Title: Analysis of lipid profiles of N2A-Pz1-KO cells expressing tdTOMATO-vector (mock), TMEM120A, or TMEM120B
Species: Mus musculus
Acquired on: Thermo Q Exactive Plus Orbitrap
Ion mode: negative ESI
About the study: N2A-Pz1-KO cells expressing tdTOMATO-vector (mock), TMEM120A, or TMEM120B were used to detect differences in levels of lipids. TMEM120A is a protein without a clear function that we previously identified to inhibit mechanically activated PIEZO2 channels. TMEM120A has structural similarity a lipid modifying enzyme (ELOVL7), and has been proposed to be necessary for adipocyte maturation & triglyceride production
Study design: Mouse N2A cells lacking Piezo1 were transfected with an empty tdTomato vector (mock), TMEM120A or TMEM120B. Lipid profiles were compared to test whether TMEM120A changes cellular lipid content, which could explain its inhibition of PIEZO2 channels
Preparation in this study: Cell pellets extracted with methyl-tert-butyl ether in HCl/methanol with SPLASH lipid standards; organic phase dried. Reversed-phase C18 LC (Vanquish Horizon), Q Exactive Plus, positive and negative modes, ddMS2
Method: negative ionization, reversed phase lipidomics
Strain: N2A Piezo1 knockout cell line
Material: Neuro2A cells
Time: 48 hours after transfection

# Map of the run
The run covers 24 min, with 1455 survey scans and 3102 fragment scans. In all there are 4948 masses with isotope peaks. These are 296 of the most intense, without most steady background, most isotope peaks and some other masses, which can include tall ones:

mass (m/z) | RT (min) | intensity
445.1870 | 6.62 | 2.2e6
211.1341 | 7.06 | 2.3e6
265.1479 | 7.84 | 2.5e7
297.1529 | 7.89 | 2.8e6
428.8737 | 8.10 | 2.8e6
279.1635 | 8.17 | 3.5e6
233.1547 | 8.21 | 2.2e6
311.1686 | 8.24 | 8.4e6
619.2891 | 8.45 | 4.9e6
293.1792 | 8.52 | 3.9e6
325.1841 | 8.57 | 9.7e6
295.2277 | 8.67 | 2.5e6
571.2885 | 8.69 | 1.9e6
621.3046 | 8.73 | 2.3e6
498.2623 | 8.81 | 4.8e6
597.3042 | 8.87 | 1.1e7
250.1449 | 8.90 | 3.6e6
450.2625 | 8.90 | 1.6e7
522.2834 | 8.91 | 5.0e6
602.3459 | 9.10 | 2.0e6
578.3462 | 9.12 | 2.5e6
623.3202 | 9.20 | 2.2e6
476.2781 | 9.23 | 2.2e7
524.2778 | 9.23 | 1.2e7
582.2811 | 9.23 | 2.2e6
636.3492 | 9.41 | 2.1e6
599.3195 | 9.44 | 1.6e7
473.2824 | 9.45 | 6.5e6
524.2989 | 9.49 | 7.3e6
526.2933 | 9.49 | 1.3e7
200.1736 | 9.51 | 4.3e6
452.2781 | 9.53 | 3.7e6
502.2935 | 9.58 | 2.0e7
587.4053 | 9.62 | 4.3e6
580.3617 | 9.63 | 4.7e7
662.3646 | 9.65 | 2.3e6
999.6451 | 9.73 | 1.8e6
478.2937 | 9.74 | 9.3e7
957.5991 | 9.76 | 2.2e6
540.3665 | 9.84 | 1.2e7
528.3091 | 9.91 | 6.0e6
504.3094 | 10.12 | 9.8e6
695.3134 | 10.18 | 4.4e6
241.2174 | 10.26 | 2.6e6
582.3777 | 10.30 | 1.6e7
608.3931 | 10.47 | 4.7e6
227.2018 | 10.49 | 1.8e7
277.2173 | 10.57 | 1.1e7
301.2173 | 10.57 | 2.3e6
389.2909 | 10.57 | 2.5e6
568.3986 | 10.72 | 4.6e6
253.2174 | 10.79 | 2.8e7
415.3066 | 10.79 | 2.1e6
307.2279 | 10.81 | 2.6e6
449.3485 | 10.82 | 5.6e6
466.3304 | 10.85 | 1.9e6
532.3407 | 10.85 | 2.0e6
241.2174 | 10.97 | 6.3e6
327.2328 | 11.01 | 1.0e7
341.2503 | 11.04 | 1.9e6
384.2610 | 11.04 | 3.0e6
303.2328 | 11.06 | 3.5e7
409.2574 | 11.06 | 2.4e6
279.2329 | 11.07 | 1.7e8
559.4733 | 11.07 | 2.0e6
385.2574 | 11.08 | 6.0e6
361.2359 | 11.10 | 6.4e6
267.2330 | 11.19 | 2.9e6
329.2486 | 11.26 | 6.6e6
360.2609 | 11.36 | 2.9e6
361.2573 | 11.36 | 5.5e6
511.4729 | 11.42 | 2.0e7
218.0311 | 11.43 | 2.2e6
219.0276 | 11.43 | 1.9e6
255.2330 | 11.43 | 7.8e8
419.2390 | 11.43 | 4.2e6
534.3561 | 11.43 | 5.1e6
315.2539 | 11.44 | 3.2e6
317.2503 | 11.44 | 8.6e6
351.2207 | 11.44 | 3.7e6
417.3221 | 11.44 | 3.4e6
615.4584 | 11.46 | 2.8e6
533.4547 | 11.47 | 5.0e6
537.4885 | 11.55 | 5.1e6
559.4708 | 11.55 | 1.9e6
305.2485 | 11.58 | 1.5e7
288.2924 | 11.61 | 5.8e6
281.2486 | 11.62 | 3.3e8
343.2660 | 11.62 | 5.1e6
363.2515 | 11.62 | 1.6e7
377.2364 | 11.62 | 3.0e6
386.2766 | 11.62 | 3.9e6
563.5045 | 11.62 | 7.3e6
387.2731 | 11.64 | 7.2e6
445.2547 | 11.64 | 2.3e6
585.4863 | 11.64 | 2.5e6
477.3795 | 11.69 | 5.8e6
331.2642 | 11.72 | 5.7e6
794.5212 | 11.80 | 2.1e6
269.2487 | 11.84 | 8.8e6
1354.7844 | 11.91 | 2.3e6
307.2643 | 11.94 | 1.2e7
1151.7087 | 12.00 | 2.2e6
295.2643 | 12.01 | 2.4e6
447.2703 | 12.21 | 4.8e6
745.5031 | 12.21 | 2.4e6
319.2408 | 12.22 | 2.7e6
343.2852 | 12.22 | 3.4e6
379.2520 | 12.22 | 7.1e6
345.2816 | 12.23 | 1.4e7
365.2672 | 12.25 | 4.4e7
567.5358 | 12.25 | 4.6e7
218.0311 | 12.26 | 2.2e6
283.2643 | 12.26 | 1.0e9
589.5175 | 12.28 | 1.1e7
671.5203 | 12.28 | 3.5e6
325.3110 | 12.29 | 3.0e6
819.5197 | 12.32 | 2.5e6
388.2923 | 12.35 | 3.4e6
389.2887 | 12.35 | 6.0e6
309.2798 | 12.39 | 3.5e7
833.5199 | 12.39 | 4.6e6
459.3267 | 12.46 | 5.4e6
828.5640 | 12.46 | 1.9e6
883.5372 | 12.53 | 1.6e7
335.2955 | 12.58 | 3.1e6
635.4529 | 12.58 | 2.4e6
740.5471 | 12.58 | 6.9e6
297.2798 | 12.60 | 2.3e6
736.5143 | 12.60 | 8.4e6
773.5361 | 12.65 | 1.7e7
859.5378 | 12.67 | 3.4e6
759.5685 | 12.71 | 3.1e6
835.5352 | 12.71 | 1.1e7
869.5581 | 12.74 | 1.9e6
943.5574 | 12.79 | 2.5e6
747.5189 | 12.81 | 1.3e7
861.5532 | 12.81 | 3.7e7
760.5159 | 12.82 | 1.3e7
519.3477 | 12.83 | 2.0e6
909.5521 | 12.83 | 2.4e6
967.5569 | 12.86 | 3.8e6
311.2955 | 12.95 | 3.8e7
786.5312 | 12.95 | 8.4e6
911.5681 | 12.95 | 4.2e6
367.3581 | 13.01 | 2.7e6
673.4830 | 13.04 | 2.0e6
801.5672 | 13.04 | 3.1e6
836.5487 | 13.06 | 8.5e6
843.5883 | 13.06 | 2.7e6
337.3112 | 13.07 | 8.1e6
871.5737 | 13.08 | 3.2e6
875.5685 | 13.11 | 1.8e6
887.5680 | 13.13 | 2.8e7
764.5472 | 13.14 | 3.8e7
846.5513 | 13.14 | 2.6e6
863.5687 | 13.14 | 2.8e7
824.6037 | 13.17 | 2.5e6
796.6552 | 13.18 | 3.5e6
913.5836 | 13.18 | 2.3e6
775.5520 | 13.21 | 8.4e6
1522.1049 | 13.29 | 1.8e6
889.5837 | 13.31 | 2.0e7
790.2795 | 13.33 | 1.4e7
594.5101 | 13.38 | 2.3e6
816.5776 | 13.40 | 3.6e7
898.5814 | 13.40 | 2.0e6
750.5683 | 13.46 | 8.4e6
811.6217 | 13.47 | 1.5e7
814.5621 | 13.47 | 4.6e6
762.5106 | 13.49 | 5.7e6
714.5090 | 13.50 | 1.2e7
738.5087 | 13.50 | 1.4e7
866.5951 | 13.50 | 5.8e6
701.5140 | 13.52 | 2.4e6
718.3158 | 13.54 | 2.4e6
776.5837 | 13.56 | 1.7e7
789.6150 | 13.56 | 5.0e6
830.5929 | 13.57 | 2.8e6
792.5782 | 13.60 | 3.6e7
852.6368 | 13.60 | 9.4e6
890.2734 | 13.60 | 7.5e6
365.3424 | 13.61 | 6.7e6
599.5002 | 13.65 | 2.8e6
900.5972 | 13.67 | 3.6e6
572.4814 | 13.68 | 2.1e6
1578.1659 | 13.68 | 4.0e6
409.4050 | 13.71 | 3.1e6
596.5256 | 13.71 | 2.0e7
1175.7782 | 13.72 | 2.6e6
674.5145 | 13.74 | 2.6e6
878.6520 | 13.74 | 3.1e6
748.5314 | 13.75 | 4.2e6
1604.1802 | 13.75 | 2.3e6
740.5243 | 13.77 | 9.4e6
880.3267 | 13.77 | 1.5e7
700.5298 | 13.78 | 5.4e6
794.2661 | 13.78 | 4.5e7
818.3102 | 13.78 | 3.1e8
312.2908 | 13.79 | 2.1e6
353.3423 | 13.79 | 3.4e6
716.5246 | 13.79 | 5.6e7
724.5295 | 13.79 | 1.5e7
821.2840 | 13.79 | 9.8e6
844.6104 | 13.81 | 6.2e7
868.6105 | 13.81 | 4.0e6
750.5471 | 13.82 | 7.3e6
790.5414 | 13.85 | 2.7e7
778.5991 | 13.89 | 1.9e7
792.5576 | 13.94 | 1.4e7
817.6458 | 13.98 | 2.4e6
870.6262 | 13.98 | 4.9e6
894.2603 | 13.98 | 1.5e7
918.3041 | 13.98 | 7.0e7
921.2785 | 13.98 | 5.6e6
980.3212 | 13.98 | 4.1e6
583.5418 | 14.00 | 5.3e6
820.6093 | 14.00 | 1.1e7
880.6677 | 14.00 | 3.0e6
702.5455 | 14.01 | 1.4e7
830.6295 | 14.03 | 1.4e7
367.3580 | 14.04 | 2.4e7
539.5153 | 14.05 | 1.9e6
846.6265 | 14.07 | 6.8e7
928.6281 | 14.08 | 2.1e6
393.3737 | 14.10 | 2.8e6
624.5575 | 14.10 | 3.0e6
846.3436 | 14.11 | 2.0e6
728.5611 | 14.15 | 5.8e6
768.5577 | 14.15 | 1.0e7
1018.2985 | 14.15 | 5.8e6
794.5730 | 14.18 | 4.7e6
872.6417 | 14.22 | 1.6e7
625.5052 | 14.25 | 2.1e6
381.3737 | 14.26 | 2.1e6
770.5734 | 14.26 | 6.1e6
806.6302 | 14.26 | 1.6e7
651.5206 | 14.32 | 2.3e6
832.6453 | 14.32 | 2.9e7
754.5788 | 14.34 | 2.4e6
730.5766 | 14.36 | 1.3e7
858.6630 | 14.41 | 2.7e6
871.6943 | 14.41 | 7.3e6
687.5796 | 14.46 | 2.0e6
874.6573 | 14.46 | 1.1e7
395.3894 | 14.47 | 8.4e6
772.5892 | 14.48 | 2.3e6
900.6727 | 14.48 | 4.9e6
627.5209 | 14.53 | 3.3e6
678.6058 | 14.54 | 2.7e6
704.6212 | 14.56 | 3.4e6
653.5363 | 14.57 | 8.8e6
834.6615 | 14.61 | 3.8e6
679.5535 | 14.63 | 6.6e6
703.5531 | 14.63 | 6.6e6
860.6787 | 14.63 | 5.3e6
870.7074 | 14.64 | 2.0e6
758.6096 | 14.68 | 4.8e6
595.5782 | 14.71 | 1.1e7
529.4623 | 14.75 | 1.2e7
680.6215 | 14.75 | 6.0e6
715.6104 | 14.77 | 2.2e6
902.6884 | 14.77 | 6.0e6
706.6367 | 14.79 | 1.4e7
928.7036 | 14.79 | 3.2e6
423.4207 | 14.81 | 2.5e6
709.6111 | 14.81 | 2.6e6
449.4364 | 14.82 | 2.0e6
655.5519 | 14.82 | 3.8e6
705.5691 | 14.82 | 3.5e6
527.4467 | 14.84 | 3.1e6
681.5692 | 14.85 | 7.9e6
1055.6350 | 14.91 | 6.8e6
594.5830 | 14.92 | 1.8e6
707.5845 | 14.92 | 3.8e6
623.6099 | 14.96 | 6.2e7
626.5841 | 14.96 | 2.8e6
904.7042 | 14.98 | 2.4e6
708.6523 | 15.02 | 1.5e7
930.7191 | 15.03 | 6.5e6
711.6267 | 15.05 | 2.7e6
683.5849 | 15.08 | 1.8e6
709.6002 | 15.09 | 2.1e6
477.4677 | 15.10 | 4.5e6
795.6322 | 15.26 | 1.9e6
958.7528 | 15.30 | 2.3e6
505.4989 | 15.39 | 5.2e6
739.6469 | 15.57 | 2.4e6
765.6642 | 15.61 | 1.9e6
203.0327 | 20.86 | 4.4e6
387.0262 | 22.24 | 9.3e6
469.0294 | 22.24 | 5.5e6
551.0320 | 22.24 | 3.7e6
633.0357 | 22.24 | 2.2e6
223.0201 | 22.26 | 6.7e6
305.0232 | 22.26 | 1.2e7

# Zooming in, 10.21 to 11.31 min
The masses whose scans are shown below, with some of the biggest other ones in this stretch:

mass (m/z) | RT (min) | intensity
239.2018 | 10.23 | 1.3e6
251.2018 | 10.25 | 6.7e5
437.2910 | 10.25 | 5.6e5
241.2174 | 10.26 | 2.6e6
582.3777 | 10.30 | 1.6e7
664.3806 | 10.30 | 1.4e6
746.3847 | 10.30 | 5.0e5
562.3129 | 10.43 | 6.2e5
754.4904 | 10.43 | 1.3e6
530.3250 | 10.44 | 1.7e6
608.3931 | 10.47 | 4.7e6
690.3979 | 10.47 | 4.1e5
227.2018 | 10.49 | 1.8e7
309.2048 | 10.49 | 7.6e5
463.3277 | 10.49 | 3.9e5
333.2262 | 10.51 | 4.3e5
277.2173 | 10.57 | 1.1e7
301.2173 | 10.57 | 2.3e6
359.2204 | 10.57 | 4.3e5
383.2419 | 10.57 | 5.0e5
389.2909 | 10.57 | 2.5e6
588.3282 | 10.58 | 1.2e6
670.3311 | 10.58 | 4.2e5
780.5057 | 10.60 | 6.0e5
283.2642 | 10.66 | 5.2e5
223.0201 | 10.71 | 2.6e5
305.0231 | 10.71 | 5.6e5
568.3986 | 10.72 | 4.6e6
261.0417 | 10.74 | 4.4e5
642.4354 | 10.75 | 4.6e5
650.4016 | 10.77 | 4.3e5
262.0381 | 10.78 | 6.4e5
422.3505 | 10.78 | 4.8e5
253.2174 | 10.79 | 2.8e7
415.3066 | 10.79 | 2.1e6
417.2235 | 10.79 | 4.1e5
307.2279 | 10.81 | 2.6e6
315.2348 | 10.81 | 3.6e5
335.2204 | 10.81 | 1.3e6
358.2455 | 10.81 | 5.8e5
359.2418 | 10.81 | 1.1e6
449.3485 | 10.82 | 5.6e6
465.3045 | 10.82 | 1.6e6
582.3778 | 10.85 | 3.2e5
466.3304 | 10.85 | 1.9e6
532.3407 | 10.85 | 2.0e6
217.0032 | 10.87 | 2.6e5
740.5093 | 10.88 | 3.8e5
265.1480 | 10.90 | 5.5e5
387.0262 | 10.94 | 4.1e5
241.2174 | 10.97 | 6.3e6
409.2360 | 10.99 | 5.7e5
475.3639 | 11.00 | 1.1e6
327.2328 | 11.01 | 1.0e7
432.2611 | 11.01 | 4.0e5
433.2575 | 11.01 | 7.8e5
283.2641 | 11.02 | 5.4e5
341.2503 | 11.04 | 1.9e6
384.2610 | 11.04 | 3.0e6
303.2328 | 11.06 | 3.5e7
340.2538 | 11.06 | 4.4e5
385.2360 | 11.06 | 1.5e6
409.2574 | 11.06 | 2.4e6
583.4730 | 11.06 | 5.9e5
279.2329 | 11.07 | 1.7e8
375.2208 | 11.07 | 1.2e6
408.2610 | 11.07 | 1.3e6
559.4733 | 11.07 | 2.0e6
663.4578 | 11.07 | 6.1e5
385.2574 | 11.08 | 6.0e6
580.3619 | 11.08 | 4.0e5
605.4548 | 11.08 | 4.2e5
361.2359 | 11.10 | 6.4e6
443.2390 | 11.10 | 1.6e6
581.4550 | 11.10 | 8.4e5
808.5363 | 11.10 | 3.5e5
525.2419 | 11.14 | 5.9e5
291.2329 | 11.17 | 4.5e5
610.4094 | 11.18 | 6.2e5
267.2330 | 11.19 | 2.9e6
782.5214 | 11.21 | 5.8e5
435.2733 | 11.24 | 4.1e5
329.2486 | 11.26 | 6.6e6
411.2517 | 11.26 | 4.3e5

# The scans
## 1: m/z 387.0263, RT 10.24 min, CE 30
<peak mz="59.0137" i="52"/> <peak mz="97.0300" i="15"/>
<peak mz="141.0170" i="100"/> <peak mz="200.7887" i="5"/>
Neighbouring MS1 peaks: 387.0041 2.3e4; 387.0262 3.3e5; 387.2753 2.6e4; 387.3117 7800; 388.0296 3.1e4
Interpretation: Likely salt cluster ion: C10H15O10Na4-. Estimated probability 0.85.

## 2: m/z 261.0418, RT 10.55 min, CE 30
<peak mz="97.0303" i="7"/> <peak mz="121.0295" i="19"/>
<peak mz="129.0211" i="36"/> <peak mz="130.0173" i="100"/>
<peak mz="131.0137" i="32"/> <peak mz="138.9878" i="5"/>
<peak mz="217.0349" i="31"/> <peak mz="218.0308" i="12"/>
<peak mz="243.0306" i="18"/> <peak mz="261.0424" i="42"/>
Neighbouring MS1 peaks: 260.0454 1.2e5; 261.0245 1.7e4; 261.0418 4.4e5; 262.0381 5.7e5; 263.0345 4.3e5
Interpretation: Possibly a dimer of the ion at 130.0173. Precursor loses H2O to 243.0306. By mass alone: 97.0303 C5H5O2-.

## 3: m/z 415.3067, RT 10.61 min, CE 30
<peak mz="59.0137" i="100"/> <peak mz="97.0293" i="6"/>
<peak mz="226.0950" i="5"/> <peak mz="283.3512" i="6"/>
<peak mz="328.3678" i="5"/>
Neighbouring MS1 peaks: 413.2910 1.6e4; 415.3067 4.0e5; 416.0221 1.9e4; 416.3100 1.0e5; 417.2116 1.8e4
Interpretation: Best ion formula, uncertain: C23H43O6-. Estimated probability 0.90.
Peak formulas, by exact mass:
59.0137: C2H3O2-
97.0293: C5H5O2-

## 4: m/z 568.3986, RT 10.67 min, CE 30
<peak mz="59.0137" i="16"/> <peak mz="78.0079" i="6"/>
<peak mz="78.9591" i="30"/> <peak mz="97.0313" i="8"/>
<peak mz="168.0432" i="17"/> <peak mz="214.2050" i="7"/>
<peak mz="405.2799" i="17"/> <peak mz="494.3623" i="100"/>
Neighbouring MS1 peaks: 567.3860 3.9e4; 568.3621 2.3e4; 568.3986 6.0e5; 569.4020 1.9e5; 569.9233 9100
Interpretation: Likely formula C26H56NO6P ([M+CH3COO]-, ion C28H59NO8P-). Estimated probability 0.90. Class: Glycerophospholipids.
Peak formulas, by exact mass:
59.0137: C2H3O2-
78.9591: O3P-
168.0432: C4H11NO4P-
405.2799: C21H42O5P-
494.3623: C25H53NO6P-

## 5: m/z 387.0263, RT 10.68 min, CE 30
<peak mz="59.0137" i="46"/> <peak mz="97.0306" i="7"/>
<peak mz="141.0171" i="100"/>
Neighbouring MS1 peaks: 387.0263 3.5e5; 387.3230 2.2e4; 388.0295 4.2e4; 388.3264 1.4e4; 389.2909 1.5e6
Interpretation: Likely salt cluster ion: C10H15O10Na4-. Estimated probability 0.85.

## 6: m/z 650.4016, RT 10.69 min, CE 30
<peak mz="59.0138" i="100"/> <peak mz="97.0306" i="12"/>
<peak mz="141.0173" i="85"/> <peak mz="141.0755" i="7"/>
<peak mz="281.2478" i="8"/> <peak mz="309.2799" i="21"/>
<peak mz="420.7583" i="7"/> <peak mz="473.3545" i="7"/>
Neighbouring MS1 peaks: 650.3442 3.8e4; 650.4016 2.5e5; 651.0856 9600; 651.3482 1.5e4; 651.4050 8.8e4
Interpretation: By mass alone: 97.0306 C5H5O2-, 59.0138 C2H3O2-.

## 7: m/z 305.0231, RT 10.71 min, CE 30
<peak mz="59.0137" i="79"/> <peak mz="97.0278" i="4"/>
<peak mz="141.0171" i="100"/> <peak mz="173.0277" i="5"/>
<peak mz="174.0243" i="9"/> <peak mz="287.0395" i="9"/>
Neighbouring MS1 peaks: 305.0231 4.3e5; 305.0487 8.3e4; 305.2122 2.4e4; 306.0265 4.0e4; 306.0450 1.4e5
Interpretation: Likely salt cluster ion: C8H12O8Na3-. Estimated probability 0.96.

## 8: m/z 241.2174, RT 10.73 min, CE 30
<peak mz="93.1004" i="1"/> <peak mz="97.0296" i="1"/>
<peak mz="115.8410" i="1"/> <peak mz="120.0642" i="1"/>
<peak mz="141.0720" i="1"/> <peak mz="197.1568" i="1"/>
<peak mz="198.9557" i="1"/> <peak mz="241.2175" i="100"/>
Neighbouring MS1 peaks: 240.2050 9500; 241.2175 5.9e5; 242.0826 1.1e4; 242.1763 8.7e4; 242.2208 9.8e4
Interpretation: Best ion formula, uncertain: C15H29O2-.

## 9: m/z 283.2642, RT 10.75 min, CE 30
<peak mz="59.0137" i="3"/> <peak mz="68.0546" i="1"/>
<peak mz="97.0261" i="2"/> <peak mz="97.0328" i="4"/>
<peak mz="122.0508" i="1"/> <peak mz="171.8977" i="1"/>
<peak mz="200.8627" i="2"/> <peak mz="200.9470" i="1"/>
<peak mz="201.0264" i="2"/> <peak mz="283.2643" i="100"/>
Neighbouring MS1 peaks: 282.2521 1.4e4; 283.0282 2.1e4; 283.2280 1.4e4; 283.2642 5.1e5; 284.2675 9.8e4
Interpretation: Best ion formula, uncertain: C18H35O2-.

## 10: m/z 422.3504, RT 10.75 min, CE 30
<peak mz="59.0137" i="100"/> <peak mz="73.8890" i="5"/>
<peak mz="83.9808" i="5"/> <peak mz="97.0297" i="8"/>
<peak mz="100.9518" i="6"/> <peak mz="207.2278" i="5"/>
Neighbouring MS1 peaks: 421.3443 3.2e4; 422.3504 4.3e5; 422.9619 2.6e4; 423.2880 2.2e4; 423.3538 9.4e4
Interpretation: Formula candidates: C22H48NO6- 0.62. Assuming C22H48NO6-: fragments: 97.0297 C5H5O2-, 59.0137 C2H3O2-.

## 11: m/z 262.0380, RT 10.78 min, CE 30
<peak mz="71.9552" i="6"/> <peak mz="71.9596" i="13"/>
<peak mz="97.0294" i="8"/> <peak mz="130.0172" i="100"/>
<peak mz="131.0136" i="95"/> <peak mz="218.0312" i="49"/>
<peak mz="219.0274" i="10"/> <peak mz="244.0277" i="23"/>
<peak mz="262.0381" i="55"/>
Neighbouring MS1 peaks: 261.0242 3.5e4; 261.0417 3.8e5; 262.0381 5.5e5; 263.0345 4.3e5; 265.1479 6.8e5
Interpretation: Likely metal adduct ion. Estimated probability 0.60.

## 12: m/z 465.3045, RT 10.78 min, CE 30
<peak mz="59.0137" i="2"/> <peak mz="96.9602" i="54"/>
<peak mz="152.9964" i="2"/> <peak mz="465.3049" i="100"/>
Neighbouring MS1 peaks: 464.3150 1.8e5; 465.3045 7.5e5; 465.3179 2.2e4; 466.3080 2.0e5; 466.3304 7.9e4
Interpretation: Formula candidates: C27H45O4S- 0.22.

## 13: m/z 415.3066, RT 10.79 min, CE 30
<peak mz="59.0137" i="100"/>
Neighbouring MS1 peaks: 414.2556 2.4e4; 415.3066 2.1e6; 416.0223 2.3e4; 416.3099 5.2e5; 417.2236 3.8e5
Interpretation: Best ion formula, uncertain: C23H43O6-. Estimated probability 0.81.
Peak formulas, by exact mass:
59.0137: C2H3O2-

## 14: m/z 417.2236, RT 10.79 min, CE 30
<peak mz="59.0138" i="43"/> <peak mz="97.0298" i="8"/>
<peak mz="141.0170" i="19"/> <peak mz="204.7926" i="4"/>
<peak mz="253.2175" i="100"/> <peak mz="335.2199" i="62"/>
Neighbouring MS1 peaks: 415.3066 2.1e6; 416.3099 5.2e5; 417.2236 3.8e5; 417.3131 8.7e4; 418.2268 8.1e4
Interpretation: A weak lead: FA 20:4, C20H32O2, [M+CF3COO]-. Another ion of the same compound would help confirm this. Estimated probability 0.53.
Peak formulas, by exact mass:
59.0138: C2H3O2-
253.2175: C16H29O2-

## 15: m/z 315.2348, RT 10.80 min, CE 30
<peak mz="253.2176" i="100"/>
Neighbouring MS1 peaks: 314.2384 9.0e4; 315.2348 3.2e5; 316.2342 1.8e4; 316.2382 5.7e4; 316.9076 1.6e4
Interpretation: Formula candidates: C21H31O2- 0.70. The first would be C21H32O2 as [M-H]-.

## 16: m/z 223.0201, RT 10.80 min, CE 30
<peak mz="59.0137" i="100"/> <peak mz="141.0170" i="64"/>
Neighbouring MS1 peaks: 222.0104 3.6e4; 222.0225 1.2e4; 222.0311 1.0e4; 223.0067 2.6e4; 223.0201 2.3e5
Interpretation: Likely salt cluster ion: C6H9O6Na2-. Estimated probability 0.97.

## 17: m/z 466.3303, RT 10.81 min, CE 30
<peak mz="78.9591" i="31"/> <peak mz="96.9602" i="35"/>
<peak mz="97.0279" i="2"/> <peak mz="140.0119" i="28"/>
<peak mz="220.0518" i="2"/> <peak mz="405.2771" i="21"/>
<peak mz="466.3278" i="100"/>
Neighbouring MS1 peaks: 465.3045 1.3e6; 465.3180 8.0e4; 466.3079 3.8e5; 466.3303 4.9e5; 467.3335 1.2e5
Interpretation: Best ion formula, uncertain: C23H49NO6P-. Estimated probability 0.74.
Peak formulas, by exact mass:
78.9591: O3P-
140.0119: C2H7NO4P-
405.2771: C21H42O5P-
466.3278: precursor

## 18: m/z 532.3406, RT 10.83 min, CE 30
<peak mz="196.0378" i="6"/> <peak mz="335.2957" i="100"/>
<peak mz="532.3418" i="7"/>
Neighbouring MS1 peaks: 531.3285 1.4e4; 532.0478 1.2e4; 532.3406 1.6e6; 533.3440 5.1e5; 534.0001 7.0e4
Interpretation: Fragments are those of a lysophosphatidylethanolamine. Mass fits LPE 22:2, C27H52NO7P, as [M-H]-. The chain is known only by its carbons and double bonds.
Peak formulas, by exact mass:
196.0378: C5H11NO5P-
335.2957: C22H39O2-
532.3418: precursor

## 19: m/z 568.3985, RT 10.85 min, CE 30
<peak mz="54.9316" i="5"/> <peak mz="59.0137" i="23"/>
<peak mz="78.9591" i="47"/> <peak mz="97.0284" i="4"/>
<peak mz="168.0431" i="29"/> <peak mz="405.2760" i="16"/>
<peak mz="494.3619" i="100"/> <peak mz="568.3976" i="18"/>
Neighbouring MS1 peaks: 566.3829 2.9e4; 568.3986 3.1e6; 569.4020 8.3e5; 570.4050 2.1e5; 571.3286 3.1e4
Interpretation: Likely formula C26H56NO6P ([M+CH3COO]-, ion C28H59NO8P-). Estimated probability 0.90. Class: Glycerophospholipids.
Peak formulas, by exact mass:
59.0137: C2H3O2-
78.9591: O3P-
97.0284: C5H5O2-
168.0431: C4H11NO4P-
405.2760: C21H42O5P-
494.3619: C25H53NO6P-
568.3976: precursor

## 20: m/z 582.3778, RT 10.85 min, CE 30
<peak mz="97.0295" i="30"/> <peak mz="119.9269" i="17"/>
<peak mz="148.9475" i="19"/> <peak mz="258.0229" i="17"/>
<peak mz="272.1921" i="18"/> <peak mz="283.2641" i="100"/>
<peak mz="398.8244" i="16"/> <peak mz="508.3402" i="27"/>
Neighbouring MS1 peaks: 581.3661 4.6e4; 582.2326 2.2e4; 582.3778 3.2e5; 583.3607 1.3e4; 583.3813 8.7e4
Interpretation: A weak lead: LPC 18:0, C26H54NO7P, [M+CH3COO]-. Estimated probability 0.55.
Peak formulas, by exact mass:
97.0295: C5H5O2-
283.2641: C18H35O2-
508.3402: C25H51NO7P-

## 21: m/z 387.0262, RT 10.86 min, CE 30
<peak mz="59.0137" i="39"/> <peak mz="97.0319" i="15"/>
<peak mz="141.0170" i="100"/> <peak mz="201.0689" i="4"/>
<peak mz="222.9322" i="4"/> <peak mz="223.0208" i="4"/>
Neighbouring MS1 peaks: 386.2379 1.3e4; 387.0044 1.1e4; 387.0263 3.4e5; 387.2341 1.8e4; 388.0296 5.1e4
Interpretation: Likely salt cluster ion: C10H15O10Na4-. Estimated probability 0.86.

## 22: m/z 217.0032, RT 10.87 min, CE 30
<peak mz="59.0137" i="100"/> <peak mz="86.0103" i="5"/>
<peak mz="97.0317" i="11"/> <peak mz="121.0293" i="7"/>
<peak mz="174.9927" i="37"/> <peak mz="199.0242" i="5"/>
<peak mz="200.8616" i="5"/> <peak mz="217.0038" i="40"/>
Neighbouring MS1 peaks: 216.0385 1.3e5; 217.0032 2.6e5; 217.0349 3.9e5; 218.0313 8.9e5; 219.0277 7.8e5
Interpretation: Precursor loses C2H2O to 174.9927. By mass alone: 59.0137 C2H3O2-. Formula candidates: C7H6ClN2O4- 0.20. The spectrum may be mixed.

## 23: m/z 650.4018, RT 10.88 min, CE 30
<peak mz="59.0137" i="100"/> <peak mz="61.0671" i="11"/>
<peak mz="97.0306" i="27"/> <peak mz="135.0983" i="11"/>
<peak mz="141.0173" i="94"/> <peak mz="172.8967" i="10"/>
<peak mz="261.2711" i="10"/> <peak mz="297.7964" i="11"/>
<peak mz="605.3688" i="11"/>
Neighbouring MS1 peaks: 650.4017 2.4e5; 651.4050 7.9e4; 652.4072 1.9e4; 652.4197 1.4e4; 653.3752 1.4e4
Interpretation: By mass alone: 97.0306 C5H5O2-, 59.0137 C2H3O2-.

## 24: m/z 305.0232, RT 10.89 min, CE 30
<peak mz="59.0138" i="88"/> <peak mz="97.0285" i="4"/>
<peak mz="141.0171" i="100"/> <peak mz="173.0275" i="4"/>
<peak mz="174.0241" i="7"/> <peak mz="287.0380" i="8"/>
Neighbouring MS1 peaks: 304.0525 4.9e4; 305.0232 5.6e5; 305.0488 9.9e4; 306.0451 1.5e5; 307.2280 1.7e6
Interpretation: Likely salt cluster ion: C8H12O8Na3-. Estimated probability 0.96.

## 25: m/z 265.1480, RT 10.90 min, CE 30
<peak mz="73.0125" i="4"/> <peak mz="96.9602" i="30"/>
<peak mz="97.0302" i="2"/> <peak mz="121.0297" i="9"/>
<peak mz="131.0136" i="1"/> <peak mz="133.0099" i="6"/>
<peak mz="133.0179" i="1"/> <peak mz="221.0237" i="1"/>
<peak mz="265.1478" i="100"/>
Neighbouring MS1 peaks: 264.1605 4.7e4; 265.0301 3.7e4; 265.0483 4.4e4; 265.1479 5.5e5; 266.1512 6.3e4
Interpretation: [M-H]- of C12H26O4S; probably Dodecyl sulfate, CCCCCCCCCCCCOS(=O)(=O)O or a near isomer. Estimated probability 0.72. Class: Organic sulfuric acids and derivatives.
Peak formulas, by exact mass:
73.0125: C3H5S-
96.9602: HO4S-
97.0302: C5H5O2-
265.1478: precursor

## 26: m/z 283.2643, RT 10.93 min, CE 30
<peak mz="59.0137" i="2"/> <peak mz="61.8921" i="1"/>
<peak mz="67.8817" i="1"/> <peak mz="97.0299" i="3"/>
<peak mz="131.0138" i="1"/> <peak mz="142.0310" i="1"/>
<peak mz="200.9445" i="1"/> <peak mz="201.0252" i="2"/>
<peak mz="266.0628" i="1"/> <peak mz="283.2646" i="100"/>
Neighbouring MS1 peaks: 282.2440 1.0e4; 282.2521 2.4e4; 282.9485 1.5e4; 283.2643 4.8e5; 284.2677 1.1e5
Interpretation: Best ion formula, uncertain: C18H35O2-.

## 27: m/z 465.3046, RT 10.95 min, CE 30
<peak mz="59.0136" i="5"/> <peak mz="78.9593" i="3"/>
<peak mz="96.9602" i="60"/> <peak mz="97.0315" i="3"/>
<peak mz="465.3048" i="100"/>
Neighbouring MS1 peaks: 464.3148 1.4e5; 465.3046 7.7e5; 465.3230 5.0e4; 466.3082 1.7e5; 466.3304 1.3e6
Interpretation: [M-H]- of C27H46O4S; probably cholesterol sulfate, CC(C)CCCC(C)C1CCC2C3CC=C4CC(OS(=O)(=O)O)CCC4(C)C3CCC12C or a near isomer. This scan alone may not settle the call. Estimated probability 0.75.
Peak formulas, by exact mass:
59.0136: C2H3O2-
96.9602: HO4S-
465.3048: precursor
Structure candidates for C27H46O4S [M-H]-, most likely first:
cholesterol sulfate, CC(C)CCCC(C)C1CCC2C3CC=C4CC(OS(=O)(=O)O)CCC4(C)C3CCC12C (0.45)
CC(CCC(C)(C)C)C1CCC2C3CC=C4CC(OS(=O)(=O)O)CCC4(C)C3CCC12C (0.10)
CC(C)CCCC(C)C1CC2C3CC=C4CC(OS(=O)(=O)O)CCC4(C)C3CCC2(C)C1 (0.03)
other (0.42)

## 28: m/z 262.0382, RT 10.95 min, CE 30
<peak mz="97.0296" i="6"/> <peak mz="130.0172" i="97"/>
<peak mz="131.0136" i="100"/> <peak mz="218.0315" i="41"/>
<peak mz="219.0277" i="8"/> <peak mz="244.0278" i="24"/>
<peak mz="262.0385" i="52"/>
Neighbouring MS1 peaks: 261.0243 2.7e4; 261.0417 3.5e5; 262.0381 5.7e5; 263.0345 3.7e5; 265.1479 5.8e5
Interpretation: Likely metal adduct ion. Estimated probability 0.60.

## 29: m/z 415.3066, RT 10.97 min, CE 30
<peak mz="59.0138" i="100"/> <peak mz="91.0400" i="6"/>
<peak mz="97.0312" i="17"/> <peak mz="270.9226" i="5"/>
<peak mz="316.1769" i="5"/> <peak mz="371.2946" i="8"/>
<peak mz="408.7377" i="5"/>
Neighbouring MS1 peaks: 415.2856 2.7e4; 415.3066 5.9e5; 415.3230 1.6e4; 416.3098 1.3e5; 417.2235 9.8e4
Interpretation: Best ion formula, uncertain: C23H43O6-. Estimated probability 0.72.
Peak formulas, by exact mass:
59.0138: C2H3O2-
91.0400: C3H7O3-

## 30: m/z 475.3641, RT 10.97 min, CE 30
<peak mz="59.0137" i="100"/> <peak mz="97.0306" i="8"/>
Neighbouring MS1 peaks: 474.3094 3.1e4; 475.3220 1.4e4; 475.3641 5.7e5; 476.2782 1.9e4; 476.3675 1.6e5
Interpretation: Formula candidates: C26H51O7- 0.84. Assuming C26H51O7-: peaks explained: 97.0306 C5H5O2-, 59.0137 C2H3O2-.

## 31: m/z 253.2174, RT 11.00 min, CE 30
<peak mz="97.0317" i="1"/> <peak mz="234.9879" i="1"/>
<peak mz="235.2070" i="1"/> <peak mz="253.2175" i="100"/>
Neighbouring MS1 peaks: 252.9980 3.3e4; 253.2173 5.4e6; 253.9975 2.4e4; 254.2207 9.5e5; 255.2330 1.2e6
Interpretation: Likely formula C16H30O2 ([M-H]-, ion C16H29O2-).

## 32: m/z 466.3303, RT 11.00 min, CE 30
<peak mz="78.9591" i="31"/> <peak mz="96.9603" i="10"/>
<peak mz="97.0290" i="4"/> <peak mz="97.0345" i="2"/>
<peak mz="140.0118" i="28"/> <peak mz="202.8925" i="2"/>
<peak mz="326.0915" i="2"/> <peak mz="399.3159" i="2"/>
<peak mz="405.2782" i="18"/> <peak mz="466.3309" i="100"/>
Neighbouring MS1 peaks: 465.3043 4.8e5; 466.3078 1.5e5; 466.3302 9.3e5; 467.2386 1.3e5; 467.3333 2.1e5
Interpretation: A weak lead: LPE O-18:0, C23H50NO6P, [M-H]-. Estimated probability 0.65.
Peak formulas, by exact mass:
78.9591: O3P-
97.0290: C5H5O2-
140.0118: C2H7NO4P-
405.2782: C21H42O5P-
466.3309: precursor

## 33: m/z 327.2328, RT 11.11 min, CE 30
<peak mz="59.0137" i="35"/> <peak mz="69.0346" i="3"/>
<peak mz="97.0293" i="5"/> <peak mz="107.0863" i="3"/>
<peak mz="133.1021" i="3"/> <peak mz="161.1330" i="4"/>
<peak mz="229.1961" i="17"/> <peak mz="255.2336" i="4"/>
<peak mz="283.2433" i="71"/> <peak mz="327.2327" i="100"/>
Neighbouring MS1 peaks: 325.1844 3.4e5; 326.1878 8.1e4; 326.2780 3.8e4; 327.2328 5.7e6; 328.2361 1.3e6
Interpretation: C22H32O2, [M-H]-: FA 22:6 or an isomer (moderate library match).
Peak formulas, by exact mass:
59.0137: C2H3O2-
69.0346: C4H5O-
107.0863: C8H11-
133.1021: C10H13-
161.1330: C12H17-
229.1961: C17H25-
283.2433: C21H31-
327.2327: precursor

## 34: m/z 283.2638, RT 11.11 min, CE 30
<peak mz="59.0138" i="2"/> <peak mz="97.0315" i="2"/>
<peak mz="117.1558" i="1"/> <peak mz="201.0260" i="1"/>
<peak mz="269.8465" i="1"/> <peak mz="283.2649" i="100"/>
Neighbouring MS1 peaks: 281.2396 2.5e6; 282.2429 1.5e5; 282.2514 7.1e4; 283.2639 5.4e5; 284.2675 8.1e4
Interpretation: Best ion formula, uncertain: C18H35O2-.

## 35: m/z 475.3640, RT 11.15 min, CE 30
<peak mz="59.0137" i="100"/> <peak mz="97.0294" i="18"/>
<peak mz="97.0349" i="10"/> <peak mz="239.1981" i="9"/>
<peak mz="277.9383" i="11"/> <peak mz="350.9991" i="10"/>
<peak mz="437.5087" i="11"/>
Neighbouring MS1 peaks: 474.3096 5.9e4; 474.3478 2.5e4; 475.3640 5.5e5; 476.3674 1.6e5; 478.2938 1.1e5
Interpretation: Formula candidates: C26H51O7- 0.50. The first would be C26H52O7 as [M-H]-. Assuming C26H51O7-: fragments: 97.0294 C5H5O2-, 59.0137 C2H3O2-.

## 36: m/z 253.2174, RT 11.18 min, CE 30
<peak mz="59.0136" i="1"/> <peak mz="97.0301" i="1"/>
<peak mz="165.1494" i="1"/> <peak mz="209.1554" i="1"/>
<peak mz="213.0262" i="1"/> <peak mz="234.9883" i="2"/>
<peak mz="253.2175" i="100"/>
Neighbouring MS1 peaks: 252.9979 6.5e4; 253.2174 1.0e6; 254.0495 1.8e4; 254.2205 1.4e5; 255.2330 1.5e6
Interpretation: Best ion formula, uncertain: C16H29O2-.

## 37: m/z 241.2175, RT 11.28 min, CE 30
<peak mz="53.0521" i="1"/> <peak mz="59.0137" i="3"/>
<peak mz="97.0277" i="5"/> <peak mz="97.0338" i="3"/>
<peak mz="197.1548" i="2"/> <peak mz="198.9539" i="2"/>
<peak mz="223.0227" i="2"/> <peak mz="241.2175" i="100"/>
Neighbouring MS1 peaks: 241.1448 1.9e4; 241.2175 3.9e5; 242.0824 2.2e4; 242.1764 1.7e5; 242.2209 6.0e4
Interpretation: Likely formula C15H30O2 ([M-H]-, ion C15H29O2-).

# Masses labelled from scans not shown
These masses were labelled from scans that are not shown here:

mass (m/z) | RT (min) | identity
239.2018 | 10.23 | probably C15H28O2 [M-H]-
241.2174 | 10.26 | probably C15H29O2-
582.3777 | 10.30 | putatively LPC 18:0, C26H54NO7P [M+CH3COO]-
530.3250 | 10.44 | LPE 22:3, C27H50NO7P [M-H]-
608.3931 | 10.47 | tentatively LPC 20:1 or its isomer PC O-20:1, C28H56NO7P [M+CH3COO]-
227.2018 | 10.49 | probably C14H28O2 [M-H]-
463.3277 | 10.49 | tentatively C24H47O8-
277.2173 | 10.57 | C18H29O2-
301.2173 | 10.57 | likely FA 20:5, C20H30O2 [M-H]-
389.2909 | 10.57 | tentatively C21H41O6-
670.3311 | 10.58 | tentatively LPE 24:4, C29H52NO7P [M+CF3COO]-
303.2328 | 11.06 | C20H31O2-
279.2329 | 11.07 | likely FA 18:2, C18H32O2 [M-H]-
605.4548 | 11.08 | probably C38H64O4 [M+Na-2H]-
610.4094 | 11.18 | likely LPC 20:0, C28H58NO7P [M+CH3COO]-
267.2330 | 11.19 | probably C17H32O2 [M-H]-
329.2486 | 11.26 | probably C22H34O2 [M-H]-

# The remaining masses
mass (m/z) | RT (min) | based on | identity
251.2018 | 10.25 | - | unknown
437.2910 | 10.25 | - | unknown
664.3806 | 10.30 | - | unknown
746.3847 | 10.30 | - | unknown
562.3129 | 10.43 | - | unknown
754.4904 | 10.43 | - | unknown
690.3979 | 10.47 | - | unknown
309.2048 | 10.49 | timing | probably [M-H+CH3COONa]- of the molecule that gives 227.2018 (C14H28O2)
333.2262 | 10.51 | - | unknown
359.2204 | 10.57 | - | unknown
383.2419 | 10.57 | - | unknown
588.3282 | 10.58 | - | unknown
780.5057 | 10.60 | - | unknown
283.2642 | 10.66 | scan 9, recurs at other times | tentatively C18H35O2- (perhaps background, or a peak's tail)
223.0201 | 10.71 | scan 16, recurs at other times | probably a salt cluster ion (perhaps background, or a peak's tail)
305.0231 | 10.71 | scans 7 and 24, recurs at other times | probably a salt cluster ion (perhaps background, or a peak's tail)
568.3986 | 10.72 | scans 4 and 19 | probably C26H56NO6P [M+CH3COO]-
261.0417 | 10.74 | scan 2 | unknown
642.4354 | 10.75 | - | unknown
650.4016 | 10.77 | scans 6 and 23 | unknown
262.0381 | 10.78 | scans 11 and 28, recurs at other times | probably a metal adduct ion (perhaps background, or a peak's tail)
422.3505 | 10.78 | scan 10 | unknown
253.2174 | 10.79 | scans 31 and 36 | probably C16H30O2 [M-H]-
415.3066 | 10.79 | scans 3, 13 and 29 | tentatively C23H43O6-
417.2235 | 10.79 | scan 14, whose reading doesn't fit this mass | unknown
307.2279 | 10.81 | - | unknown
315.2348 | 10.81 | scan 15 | unknown
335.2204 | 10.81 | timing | probably [M-H+CH3COONa]- of the molecule that gives 253.2174 (C16H30O2)
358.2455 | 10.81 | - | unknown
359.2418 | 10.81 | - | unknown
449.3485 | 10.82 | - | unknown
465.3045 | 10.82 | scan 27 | likely cholesterol sulfate or an isomer, C27H46O4S [M-H]-
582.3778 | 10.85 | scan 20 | tentatively LPC 18:0, C26H54NO7P [M+CH3COO]-
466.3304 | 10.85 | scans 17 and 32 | tentatively LPE O-18:0, C23H50NO6P [M-H]-
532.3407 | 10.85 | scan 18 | LPE 22:2, C27H52NO7P [M-H]-
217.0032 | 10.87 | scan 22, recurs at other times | unknown (perhaps background, or a peak's tail)
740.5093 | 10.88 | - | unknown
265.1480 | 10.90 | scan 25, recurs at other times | likely Dodecyl sulfate or an isomer, C12H26O4S [M-H]-, usually a lab contaminant (perhaps background, or a peak's tail)
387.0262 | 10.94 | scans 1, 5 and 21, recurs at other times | probably a salt cluster ion (perhaps background, or a peak's tail)
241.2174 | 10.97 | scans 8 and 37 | probably C15H30O2 [M-H]-
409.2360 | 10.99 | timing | probably [M-H+CH3COONa]- of the molecule that gives 327.2328 (tentatively FA 22:6 or an isomer)
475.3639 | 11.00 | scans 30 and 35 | unknown
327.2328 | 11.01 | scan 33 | tentatively FA 22:6 or an isomer, C22H32O2 [M-H]-
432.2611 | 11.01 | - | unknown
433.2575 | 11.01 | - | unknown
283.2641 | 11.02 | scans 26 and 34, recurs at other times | tentatively C18H35O2- (perhaps background, or a peak's tail)
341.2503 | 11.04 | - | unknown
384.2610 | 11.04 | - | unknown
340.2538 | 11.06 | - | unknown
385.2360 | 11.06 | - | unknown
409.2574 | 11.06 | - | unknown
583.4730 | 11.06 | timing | probably [M-H]- of the molecule that gives 605.4548 (C38H64O4)
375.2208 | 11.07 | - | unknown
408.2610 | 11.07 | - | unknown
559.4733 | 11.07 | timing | probably [2M-H]- of the molecule that gives 279.2329 (likely FA 18:2)
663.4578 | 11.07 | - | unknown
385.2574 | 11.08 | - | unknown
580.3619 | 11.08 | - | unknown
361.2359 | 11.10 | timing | probably [M-H+CH3COONa]- of the molecule that gives 279.2329 (likely FA 18:2)
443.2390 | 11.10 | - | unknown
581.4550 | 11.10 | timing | probably [2M+Na-2H]- of the molecule that gives 279.2329 (likely FA 18:2)
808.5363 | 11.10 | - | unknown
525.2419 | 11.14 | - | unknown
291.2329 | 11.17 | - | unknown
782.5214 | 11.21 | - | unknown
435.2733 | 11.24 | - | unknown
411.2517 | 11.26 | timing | probably [M-H+CH3COONa]- of the molecule that gives 329.2486 (C22H34O2)

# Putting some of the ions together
- At 10.49 min, 2 masses probably come from one molecule, C14H28O2: 227.2018 [M-H]- and 309.2048 [M-H+CH3COONa]-.
- At 10.79 min, 2 masses probably come from one molecule, C16H30O2: 253.2174 [M-H]- and 335.2204 [M-H+CH3COONa]-.
- At 11.01 min, 2 masses probably come from one molecule, tentatively FA 22:6 or an isomer (C22H32O2): 327.2328 [M-H]- and 409.2360 [M-H+CH3COONa]-.
- At 11.07 min, 4 masses probably come from one molecule, likely FA 18:2 (C18H32O2): 279.2329 [M-H]-, 361.2359 [M-H+CH3COONa]-, 559.4733 [2M-H]- and 581.4550 [2M+Na-2H]-.
- At 11.08 min, 2 masses probably come from one molecule, C38H64O4: 605.4548 [M+Na-2H]- and 583.4730 [M-H]-.
- At 11.26 min, 2 masses probably come from one molecule, C22H34O2: 329.2486 [M-H]- and 411.2517 [M-H+CH3COONa]-.